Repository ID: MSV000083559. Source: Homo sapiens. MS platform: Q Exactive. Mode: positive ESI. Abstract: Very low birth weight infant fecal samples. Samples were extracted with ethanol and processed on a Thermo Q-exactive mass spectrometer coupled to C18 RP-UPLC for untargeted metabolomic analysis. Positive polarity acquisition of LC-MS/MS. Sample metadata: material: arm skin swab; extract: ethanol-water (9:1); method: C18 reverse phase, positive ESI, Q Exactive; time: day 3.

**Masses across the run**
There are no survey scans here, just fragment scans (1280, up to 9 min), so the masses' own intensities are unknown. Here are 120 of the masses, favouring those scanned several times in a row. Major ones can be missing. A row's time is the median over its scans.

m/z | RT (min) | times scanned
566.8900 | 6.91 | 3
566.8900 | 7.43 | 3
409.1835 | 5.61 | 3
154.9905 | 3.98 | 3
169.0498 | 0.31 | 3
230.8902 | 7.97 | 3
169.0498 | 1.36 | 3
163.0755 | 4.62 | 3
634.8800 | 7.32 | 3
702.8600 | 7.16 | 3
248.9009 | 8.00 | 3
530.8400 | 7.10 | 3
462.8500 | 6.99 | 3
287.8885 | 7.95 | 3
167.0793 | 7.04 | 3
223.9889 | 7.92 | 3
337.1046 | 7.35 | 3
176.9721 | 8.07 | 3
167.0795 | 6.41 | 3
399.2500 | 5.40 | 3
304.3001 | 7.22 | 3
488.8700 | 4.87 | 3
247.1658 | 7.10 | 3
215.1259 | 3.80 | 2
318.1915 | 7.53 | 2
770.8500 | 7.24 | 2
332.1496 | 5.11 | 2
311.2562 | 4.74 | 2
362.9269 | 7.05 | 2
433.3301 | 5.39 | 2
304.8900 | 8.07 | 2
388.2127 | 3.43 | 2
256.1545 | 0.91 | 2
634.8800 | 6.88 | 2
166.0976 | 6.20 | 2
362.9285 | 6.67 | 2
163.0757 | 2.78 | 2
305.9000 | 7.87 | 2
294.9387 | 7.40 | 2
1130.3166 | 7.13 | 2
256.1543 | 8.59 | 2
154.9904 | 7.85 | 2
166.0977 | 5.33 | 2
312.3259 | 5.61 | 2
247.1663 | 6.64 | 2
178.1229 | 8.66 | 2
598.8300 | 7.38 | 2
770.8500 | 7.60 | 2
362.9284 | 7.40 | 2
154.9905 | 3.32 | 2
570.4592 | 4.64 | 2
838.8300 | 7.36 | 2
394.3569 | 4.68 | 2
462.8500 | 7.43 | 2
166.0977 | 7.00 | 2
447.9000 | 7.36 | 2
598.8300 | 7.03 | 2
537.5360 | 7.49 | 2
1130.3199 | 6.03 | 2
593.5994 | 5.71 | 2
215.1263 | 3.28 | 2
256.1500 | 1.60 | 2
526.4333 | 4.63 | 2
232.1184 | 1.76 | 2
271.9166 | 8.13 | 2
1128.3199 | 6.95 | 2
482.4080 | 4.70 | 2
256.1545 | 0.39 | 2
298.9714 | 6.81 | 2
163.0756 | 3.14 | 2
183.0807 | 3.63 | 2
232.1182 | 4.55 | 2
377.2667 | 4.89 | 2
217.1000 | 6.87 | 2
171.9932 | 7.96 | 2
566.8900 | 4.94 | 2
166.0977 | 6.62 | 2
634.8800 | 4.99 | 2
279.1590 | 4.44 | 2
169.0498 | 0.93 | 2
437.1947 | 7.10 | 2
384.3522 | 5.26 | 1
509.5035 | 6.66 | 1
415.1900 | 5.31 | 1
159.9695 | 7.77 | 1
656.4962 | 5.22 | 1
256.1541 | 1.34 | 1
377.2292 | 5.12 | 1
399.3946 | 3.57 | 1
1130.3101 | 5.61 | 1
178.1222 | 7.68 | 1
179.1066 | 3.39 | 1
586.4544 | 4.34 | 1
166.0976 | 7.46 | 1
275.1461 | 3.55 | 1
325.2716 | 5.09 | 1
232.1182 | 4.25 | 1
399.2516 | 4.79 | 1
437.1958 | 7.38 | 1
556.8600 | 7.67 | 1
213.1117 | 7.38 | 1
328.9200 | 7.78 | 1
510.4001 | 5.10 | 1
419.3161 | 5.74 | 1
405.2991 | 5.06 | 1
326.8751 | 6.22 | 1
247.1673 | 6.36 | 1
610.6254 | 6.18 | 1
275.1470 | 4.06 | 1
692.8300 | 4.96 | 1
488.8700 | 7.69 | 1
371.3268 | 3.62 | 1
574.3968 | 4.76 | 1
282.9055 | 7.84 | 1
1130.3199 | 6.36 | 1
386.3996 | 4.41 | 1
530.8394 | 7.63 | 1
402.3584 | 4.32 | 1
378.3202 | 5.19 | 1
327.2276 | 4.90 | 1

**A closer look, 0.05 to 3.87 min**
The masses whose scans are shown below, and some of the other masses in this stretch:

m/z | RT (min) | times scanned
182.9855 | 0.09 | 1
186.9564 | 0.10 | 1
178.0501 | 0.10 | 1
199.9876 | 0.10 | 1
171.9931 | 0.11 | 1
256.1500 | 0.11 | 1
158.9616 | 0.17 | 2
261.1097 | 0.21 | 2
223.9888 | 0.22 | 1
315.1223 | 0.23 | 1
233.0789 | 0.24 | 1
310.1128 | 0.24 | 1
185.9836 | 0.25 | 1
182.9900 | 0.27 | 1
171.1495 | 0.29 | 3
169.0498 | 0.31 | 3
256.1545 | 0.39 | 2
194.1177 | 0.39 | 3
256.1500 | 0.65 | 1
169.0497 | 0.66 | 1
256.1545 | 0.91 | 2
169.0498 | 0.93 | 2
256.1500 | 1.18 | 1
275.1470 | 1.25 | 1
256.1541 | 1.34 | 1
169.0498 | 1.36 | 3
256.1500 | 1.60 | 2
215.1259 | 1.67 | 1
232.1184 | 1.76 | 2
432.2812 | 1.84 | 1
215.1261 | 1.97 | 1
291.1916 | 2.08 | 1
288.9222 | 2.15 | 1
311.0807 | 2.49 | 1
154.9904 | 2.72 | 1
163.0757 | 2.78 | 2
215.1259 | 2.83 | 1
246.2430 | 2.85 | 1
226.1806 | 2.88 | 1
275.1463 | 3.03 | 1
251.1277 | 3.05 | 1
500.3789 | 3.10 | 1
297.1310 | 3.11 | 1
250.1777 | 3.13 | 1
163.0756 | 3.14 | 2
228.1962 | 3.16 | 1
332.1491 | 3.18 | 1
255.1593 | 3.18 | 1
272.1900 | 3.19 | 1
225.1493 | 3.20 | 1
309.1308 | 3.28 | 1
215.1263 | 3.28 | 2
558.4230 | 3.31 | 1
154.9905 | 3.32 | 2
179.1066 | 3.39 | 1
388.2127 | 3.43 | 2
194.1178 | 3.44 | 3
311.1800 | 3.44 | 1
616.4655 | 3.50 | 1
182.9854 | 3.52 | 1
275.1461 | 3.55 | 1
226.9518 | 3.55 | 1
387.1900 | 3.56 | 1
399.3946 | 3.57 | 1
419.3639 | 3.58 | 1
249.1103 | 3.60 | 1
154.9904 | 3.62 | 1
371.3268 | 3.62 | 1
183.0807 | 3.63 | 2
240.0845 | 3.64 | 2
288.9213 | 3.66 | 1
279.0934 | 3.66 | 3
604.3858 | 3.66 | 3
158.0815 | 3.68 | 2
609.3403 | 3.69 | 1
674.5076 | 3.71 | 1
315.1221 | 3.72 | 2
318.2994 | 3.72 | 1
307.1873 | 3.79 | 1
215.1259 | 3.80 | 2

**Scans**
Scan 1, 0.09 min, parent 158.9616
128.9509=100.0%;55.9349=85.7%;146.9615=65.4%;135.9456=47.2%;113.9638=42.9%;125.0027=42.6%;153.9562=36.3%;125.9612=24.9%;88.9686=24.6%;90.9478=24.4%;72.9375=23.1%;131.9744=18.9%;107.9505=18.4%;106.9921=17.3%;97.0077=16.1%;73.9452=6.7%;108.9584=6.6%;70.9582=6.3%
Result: Reads as salt cluster ion. (p = 0.80)

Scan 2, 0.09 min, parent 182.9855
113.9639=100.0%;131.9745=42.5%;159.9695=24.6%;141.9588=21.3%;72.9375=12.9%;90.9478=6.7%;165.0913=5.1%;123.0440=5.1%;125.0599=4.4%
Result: Reads as inorganic or metal-containing ion. (p = 0.80)

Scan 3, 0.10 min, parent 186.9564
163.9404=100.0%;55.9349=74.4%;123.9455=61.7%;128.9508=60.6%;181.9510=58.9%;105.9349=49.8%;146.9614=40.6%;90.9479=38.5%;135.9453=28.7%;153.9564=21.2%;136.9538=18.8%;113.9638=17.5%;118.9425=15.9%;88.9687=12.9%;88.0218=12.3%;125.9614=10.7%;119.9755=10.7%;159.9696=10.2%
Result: Reads as inorganic or metal-containing ion. (p = 0.80)

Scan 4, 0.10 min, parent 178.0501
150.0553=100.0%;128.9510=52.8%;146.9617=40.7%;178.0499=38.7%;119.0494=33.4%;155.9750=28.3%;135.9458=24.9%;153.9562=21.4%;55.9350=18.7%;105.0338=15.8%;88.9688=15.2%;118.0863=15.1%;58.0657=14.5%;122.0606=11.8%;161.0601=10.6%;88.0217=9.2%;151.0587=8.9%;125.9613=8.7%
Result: Tentative composition C9H8NO3+.

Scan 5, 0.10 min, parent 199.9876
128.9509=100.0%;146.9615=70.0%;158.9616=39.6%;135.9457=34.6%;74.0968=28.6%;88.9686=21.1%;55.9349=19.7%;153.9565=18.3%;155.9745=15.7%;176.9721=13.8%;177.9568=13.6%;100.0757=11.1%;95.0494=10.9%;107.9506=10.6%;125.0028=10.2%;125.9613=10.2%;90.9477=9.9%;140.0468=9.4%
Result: Reads as inorganic or metal-containing ion. (p = 0.80)

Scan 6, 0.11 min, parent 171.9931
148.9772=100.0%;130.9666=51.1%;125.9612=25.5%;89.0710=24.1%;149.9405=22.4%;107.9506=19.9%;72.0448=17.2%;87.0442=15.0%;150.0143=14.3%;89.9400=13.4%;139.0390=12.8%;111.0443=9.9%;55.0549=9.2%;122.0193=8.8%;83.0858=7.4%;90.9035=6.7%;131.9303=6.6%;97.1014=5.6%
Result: Reads as inorganic or metal-containing ion. (p = 0.80)

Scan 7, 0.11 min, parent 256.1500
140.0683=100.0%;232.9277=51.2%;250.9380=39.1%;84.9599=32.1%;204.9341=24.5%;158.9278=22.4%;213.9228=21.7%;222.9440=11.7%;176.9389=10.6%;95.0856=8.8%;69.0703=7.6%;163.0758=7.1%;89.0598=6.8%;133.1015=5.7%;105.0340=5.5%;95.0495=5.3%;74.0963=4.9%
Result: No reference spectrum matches. Formula: undetermined. Fragments with one fitting formula: 133.1015 C10H13+, 95.0495 C6H7O+, 89.0598 C4H9O2+, 69.0703 C5H9+.

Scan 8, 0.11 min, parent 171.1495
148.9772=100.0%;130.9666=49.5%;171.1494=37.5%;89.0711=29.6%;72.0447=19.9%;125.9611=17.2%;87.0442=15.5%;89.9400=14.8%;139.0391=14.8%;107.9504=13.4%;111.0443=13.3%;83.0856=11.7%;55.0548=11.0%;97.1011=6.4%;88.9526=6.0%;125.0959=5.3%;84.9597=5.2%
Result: Tentative composition C9H19N2O+. Some main peaks are unassigned, so the spectrum may be mixed.

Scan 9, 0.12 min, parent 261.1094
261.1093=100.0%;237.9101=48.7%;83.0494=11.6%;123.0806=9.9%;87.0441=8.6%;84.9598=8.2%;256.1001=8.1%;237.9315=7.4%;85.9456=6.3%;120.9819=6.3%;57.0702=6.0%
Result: Tentative composition C13H18NaO4+. Another ion of the same compound would help confirm this.

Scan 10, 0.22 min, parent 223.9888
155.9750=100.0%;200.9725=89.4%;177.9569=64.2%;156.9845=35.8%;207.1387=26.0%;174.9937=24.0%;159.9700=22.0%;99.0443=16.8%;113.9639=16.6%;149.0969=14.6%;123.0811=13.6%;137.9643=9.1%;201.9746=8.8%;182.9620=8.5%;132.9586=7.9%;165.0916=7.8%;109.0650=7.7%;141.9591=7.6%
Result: Reads as inorganic or metal-containing ion. (p = 0.80)

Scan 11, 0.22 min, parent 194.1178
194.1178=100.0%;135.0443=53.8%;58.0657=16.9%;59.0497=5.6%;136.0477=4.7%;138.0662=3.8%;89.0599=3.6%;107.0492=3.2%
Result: [M]+ of C11H16NO2; a weak lead is (4-carboxyphenyl)methyl-trimethylazanium, C[N+](C)(C)Cc1ccc(C(=O)O)cc1 or something close to it. (p = 0.52).
Peak assignments:
  194.1178 C11H16NO2+ precursor
  135.0443 C8H7O2+ (C3H9N lost)
  107.0492 C7H7O+ (C4H9NO lost)
  59.0497 C3H7O+
  58.0657 C3H8N+
Structure candidates for C11H16NO2 [M]+, most likely first:
  (4-carboxyphenyl)methyl-trimethylazanium, C[N+](C)(C)Cc1ccc(C(=O)O)cc1, p=0.39
  (3-carboxyphenyl)methyl-trimethylazanium, C[N+](C)(C)Cc1cccc(C(=O)O)c1, p=0.06
  none of these, p=0.55

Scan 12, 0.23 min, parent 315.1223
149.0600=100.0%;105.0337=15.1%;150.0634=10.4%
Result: [M+H]+ of C18H18O5, probably Diethylene glycol dibenzoate, O=C(OCCOCCOC(=O)c1ccccc1)c1ccccc1. (p = 0.84).
Peak assignments:
  149.0600 C9H9O2+ (*CCOC(=O)c1ccccc1)
  105.0337 C7H5O+ benzoyl
Structure candidates for C18H18O5 [M+H]+, most likely first:
  Diethylene glycol dibenzoate, O=C(OCCOCCOC(=O)c1ccccc1)c1ccccc1, p=0.84
  none of these, p=0.16

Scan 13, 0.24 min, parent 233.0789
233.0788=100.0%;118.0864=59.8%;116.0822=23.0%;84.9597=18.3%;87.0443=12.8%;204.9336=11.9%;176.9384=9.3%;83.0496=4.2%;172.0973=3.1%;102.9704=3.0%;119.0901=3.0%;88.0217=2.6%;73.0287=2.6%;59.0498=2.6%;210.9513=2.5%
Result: Tentative composition C11H14NaO4+. This scan alone may not settle the call.

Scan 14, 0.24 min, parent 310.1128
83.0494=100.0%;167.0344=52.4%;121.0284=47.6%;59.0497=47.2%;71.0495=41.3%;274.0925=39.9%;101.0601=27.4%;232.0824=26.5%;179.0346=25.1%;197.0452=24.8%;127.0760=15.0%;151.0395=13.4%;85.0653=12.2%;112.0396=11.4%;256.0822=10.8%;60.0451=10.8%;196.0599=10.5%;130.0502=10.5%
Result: [M+H]+ of C11H19NO9; probably N-acetylneuraminate, CC(=O)NC1C(O)CC(O)(C(=O)O)OC1C(O)C(O)CO or a near isomer. (p = 0.80).
Peak assignments:
  274.0925 C11H16NO7+ (2 H2O lost)
  256.0822 C11H14NO6+ (3 H2O lost)
  232.0824 C9H14NO6+ (C2H6O3 lost)
  197.0452 C9H9O5+
  196.0599 C9H10NO4+
  179.0346 C9H7O4+
  167.0344 C8H7O4+
  151.0395 C8H7O3+
  130.0502 C5H8NO3+
  127.0760 C7H11O2+
  121.0284 C7H5O2+
  112.0396 C5H6NO2+
  101.0601 C5H9O2+
  85.0653 C5H9O+
  83.0494 C5H7O+
  71.0495 C4H7O+
  60.0451 C2H6NO+
  59.0497 C3H7O+
Structure candidates for C11H19NO9 [M+H]+, most likely first:
  N-acetylneuraminate, CC(=O)NC1C(O)CC(O)(C(=O)O)OC1C(O)C(O)CO, p=0.45
  Aceneuramic acid, CC(=O)NC(C(O)CC(=O)C(=O)O)C(O)C(O)C(O)CO, p=0.15
  CC(=O)NC1CC(O)(C(=O)O)OC(C(O)C(O)CO)C1O, p=0.08
  CC(=O)NC1C(O)CC2(OC1C(O)C(O)CO)OC2(O)O, p=0.08
  CC(=O)NC(C(O)C(O)CO)C1OC(O)(C(=O)O)CC1O, p=0.06
  none of these, p=0.18

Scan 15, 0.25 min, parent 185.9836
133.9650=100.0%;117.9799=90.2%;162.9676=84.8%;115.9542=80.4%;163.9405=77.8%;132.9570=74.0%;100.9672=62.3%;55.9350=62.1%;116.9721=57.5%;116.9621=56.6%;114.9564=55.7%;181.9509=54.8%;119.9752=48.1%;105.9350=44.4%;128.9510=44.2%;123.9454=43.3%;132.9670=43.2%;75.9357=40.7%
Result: Reads as inorganic or metal-containing ion. (p = 0.80)

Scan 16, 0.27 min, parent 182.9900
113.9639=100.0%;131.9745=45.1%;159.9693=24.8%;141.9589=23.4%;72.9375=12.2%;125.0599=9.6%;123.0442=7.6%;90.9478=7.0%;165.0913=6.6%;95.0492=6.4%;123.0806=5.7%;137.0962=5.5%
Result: Reads as inorganic or metal-containing ion. This scan alone may not settle the call. (p = 0.78)

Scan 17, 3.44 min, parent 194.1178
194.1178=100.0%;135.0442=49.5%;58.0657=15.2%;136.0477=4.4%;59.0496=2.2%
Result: [M]+ of C11H16NO2; a weak lead is (4-carboxyphenyl)methyl-trimethylazanium, C[N+](C)(C)Cc1ccc(C(=O)O)cc1 or something close to it. (p = 0.52).
Peak assignments:
  194.1178 C11H16NO2+ precursor
  135.0442 C8H7O2+ (C3H9N lost)
  59.0496 C3H7O+
  58.0657 C3H8N+
Structure candidates for C11H16NO2 [M]+, most likely first:
  (4-carboxyphenyl)methyl-trimethylazanium, C[N+](C)(C)Cc1ccc(C(=O)O)cc1, p=0.40
  (3-carboxyphenyl)methyl-trimethylazanium, C[N+](C)(C)Cc1cccc(C(=O)O)c1, p=0.06
  none of these, p=0.54

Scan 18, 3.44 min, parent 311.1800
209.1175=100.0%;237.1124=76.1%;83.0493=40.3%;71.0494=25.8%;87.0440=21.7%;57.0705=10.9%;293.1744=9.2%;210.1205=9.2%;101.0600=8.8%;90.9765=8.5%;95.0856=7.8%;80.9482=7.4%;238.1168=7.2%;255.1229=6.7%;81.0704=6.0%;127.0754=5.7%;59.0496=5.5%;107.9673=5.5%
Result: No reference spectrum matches. Formula: undetermined. Fragments with one fitting formula: 95.0856 C7H11+, 87.0440 C4H7O2+, 81.0704 C6H9+, 59.0496 C3H7O+, 57.0705 C4H9+.

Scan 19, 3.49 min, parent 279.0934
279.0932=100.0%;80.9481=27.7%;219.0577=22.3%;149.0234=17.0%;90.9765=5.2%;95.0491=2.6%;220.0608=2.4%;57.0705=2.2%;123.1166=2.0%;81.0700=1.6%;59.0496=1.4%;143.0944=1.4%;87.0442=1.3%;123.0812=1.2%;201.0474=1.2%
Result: The ion is C18H16OP+.

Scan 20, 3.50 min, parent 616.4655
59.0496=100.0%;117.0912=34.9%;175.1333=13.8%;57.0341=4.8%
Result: [M+NH4]+ of C30H62O11, probably PPG (10), CC(O)COC(C)COC(C)COC(C)COC(C)COC(C)COC(C)COC(C)COC(C)COC(C)CO. (p = 0.80). Likely class: Organooxygen compounds.
Peak assignments:
  175.1333 C9H19O3+
  117.0912 C6H13O2+
  59.0496 C3H7O+
  57.0341 C3H5O+
Structure candidates for C30H62O11 [M+NH4]+, most likely first:
  PPG (10), CC(O)COC(C)COC(C)COC(C)COC(C)COC(C)COC(C)COC(C)COC(C)COC(C)CO, p=0.80
  CC(O)COC(C)COC(C)COC(C)COC(C)COCC(C)OCC(C)OCC(C)OCC(C)OCC(C)O, p=0.06
  none of these, p=0.14

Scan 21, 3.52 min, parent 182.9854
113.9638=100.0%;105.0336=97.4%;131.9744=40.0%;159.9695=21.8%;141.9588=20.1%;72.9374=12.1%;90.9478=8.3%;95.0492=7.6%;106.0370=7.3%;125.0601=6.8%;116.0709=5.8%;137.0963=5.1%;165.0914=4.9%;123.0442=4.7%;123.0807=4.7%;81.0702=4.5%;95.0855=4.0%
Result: Reads as inorganic or metal-containing ion. (p = 0.80)

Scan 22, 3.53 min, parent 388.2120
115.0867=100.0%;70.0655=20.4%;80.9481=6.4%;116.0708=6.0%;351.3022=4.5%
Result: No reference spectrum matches. Formula: undetermined. Fragments with one fitting formula: 116.0708 C5H10NO2+, 115.0867 C5H11N2O+, 70.0655 C4H8N+. Possible markers: 70.0655 (proline immonium).

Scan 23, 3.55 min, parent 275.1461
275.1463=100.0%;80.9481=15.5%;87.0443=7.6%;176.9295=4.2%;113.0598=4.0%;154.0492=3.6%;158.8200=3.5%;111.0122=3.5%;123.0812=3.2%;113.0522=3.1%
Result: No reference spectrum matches. Formula: undetermined. Fragments with one fitting formula: 123.0812 C8H11O+.

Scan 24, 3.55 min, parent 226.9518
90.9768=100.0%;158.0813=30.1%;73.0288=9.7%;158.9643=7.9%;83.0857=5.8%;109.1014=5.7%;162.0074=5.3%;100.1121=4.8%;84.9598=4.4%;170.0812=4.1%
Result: Reads as salt cluster ion. This scan alone may not settle the call. (p = 0.92)

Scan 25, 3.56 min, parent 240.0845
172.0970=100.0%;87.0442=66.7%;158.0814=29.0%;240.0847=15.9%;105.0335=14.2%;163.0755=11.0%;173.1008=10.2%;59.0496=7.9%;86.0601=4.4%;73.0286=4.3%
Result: C9H15NNaO5+; most likely C9H15NO5 as [M+Na]+. No structure assigned. Another ion of the same compound would help confirm this. (p = 0.75).
Peak assignments:
  240.0847 C9H15NNaO5+ precursor
  172.0970 C8H14NO3+ (CHNaO2 lost)
  158.0814 C7H12NO3+ (C2H3NaO2 lost)
  105.0335 C7H5O+
  87.0442 C4H7O2+
  86.0601 C4H8NO+
  73.0286 C3H5O2+
  59.0496 C3H7O+

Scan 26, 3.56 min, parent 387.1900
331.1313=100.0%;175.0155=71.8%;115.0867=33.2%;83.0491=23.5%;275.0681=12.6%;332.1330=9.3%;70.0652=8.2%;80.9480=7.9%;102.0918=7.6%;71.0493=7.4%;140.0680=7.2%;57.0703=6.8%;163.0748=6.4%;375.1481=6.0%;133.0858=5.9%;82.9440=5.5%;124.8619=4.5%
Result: Tentative composition C21H27N2O5+. This scan alone may not settle the call. (p = 0.74).
Peak assignments:
  331.1313 C17H19N2O5+ (C4H8 lost)
  275.0681 C13H11N2O5+
  163.0748 C10H11O2+
  115.0867 C5H11N2O+
  102.0918 C5H12NO+
  83.0491 C5H7O+
  71.0493 C4H7O+
  70.0652 C4H8N+
  57.0703 C4H9+

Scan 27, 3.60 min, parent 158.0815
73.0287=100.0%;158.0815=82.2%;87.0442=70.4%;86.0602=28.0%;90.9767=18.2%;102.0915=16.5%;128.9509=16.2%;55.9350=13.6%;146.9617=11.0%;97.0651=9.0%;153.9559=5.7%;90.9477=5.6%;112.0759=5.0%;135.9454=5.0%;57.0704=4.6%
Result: Tentative composition C7H12NO3+. (p = 0.81).
Peak assignments:
  158.0815 C7H12NO3+ precursor
  112.0759 C6H10NO+ (CH2O2 lost)
  102.0915 C5H12NO+ (C2O2 lost)
  97.0651 C6H9O+ (CH3NO2 lost)
  87.0442 C4H7O2+ (C3H5NO lost)
  86.0602 C4H8NO+ (C3H4O2 lost)
  73.0287 C3H5O2+ (C4H7NO lost)
  57.0704 C4H9+

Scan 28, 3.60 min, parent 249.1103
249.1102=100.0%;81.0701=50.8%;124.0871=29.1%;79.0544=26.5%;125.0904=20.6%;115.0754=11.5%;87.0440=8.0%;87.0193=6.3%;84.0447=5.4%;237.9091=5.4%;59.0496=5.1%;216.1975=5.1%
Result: C12H18NaO4+; most likely C12H18O4 as [M+Na]+. No structure assigned. (p = 0.72).
Peak assignments:
  249.1102 C12H18NaO4+ precursor
  115.0754 C6H11O2+
  87.0440 C4H7O2+
  81.0701 C6H9+
  79.0544 C6H7+
  59.0496 C3H7O+

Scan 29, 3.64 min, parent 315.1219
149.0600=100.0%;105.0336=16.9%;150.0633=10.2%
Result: [M+H]+ of C18H18O5, probably Diethylene glycol dibenzoate, O=C(OCCOCCOC(=O)c1ccccc1)c1ccccc1. (p = 0.84).
Peak assignments:
  149.0600 C9H9O2+ (*CCOC(=O)c1ccccc1)
  105.0336 C7H5O+ benzoyl
Structure candidates for C18H18O5 [M+H]+, most likely first:
  Diethylene glycol dibenzoate, O=C(OCCOCCOC(=O)c1ccccc1)c1ccccc1, p=0.84
  none of these, p=0.16

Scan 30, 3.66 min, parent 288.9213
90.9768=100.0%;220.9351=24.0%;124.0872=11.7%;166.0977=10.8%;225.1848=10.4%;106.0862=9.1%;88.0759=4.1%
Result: Reads as inorganic or metal-containing ion. (p = 0.80)

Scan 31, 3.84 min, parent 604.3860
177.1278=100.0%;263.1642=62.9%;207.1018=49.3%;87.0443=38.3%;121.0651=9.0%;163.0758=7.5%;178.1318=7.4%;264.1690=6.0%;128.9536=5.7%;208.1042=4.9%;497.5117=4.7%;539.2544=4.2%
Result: [M+NH4]+ of C34H50O8, probably Cc1cc(CCC(=O)OCCOCCOCCOC(=O)CCc2cc(C)c(O)c(C(C)(C)C)c2)cc(C(C)(C)C)c1O. (p = 0.85). Likely class: Benzene and substituted derivatives.
Peak assignments:
  263.1642 C16H23O3+ (*CCOC(=O)CCc1cc(C)c(O)c(C(C)(C)C)c1)
  207.1018 C12H15O3+
  177.1278 C12H17O+ (*Cc1cc(C)c(O)c(C(C)(C)C)c1)
  163.0758 C10H11O2+
  121.0651 C8H9O+
  87.0443 C4H7O2+
Structure candidates for C34H50O8 [M+NH4]+, most likely first:
  Cc1cc(CCC(=O)OCCOCCOCCOC(=O)CCc2cc(C)c(O)c(C(C)(C)C)c2)cc(C(C)(C)C)c1O, p=0.85
  none of these, p=0.15

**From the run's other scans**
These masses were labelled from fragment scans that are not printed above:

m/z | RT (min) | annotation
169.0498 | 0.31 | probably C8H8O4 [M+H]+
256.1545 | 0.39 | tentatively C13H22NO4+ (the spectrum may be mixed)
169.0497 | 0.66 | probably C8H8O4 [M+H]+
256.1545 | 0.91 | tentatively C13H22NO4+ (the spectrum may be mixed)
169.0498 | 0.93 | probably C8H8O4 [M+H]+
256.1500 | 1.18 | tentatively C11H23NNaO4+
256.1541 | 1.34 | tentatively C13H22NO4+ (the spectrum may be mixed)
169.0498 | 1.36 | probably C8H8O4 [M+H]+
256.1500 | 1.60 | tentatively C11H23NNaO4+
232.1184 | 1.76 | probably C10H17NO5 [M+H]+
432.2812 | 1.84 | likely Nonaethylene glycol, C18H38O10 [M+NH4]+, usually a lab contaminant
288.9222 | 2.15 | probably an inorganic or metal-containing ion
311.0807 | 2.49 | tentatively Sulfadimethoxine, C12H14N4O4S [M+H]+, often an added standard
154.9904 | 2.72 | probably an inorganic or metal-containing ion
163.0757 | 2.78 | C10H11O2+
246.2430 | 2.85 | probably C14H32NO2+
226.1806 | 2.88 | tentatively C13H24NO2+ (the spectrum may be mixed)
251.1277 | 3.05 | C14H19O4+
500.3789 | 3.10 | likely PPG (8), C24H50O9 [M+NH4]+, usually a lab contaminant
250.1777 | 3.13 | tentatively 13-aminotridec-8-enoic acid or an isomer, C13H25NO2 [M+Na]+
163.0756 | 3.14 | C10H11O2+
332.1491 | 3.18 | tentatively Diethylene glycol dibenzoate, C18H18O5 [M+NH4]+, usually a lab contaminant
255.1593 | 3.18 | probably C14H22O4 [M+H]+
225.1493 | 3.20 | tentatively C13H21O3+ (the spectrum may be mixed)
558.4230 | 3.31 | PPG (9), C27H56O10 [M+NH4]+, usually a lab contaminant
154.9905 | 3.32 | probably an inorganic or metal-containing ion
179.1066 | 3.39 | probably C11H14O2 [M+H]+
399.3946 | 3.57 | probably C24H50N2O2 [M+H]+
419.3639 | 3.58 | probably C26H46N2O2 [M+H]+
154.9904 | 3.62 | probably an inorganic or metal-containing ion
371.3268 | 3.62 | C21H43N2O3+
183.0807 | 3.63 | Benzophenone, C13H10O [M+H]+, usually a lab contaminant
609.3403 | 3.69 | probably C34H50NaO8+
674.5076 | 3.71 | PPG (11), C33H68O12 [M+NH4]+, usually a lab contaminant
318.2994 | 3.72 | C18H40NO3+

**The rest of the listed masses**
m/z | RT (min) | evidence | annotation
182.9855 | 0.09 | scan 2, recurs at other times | probably an inorganic or metal-containing ion (perhaps background, or a peak's tail)
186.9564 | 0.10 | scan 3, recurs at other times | probably an inorganic or metal-containing ion (perhaps background, or a peak's tail)
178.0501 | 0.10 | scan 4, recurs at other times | tentatively C9H8NO3+ (perhaps background, or a peak's tail)
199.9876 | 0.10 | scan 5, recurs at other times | probably an inorganic or metal-containing ion (perhaps background, or a peak's tail)
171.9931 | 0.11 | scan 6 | probably an inorganic or metal-containing ion
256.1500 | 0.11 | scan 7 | unknown
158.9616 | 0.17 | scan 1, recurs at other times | probably a salt cluster ion (perhaps background, or a peak's tail)
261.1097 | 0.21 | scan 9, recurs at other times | tentatively C13H18NaO4+ (perhaps background, or a peak's tail)
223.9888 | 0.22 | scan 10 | probably an inorganic or metal-containing ion
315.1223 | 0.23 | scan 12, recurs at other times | likely Diethylene glycol dibenzoate, C18H18O5 [M+H]+, usually a lab contaminant (perhaps background, or a peak's tail)
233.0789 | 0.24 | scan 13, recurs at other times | tentatively C11H14NaO4+ (perhaps background, or a peak's tail)
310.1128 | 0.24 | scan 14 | likely N-acetylneuraminate or an isomer, C11H19NO9 [M+H]+
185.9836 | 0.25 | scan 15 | probably an inorganic or metal-containing ion
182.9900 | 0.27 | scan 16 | probably an inorganic or metal-containing ion
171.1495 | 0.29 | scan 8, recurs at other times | tentatively C9H19N2O+ (the spectrum may be mixed) (perhaps background, or a peak's tail)
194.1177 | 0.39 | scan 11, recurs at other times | tentatively (4-carboxyphenyl)methyl-trimethylazanium or an isomer, C11H16NO2 [M]+, usually a lab contaminant (perhaps background, or a peak's tail)
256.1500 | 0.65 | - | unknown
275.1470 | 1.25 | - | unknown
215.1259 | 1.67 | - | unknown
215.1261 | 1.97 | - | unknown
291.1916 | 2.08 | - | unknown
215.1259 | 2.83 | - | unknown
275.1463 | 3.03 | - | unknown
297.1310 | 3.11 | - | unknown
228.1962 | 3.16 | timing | probably [M+H]+ of the molecule that gives 250.1777 (tentatively 13-aminotridec-8-enoic acid or an isomer)
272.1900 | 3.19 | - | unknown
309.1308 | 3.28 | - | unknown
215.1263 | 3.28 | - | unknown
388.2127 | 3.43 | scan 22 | unknown
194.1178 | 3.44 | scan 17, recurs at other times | tentatively (4-carboxyphenyl)methyl-trimethylazanium or an isomer, C11H16NO2 [M]+, usually a lab contaminant (perhaps background, or a peak's tail)
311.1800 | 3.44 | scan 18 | unknown
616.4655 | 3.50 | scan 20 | likely PPG (10), C30H62O11 [M+NH4]+, usually a lab contaminant
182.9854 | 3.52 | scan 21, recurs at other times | probably an inorganic or metal-containing ion (perhaps background, or a peak's tail)
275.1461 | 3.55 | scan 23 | unknown
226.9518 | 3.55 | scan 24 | probably a salt cluster ion
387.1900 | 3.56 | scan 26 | tentatively C21H27N2O5+
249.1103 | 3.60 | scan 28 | probably C12H18O4 [M+Na]+
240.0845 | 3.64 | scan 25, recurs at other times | probably C9H15NO5 [M+Na]+ (perhaps background, or a peak's tail)
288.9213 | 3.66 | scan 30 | probably an inorganic or metal-containing ion
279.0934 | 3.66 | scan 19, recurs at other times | probably C18H16OP+ (perhaps background, or a peak's tail)
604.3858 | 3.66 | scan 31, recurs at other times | likely Cc1cc(CCC(=O)OCCOCCOCCOC(=O)CCc2cc(C)c(O)c(C(C)(C)C)c2)cc(C(C)(C)C)c1O, C34H50O8 [M+NH4]+, usually a lab contaminant (perhaps background, or a peak's tail)
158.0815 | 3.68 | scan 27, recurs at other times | tentatively C7H12NO3+ (perhaps background, or a peak's tail)
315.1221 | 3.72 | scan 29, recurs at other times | likely Diethylene glycol dibenzoate, C18H18O5 [M+H]+, usually a lab contaminant (perhaps background, or a peak's tail)
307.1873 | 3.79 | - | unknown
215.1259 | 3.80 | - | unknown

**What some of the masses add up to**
- At 3.13 min, 2 masses probably come from one molecule, tentatively 13-aminotridec-8-enoic acid or an isomer (C13H25NO2): 250.1777 [M+Na]+ and 228.1962 [M+H]+.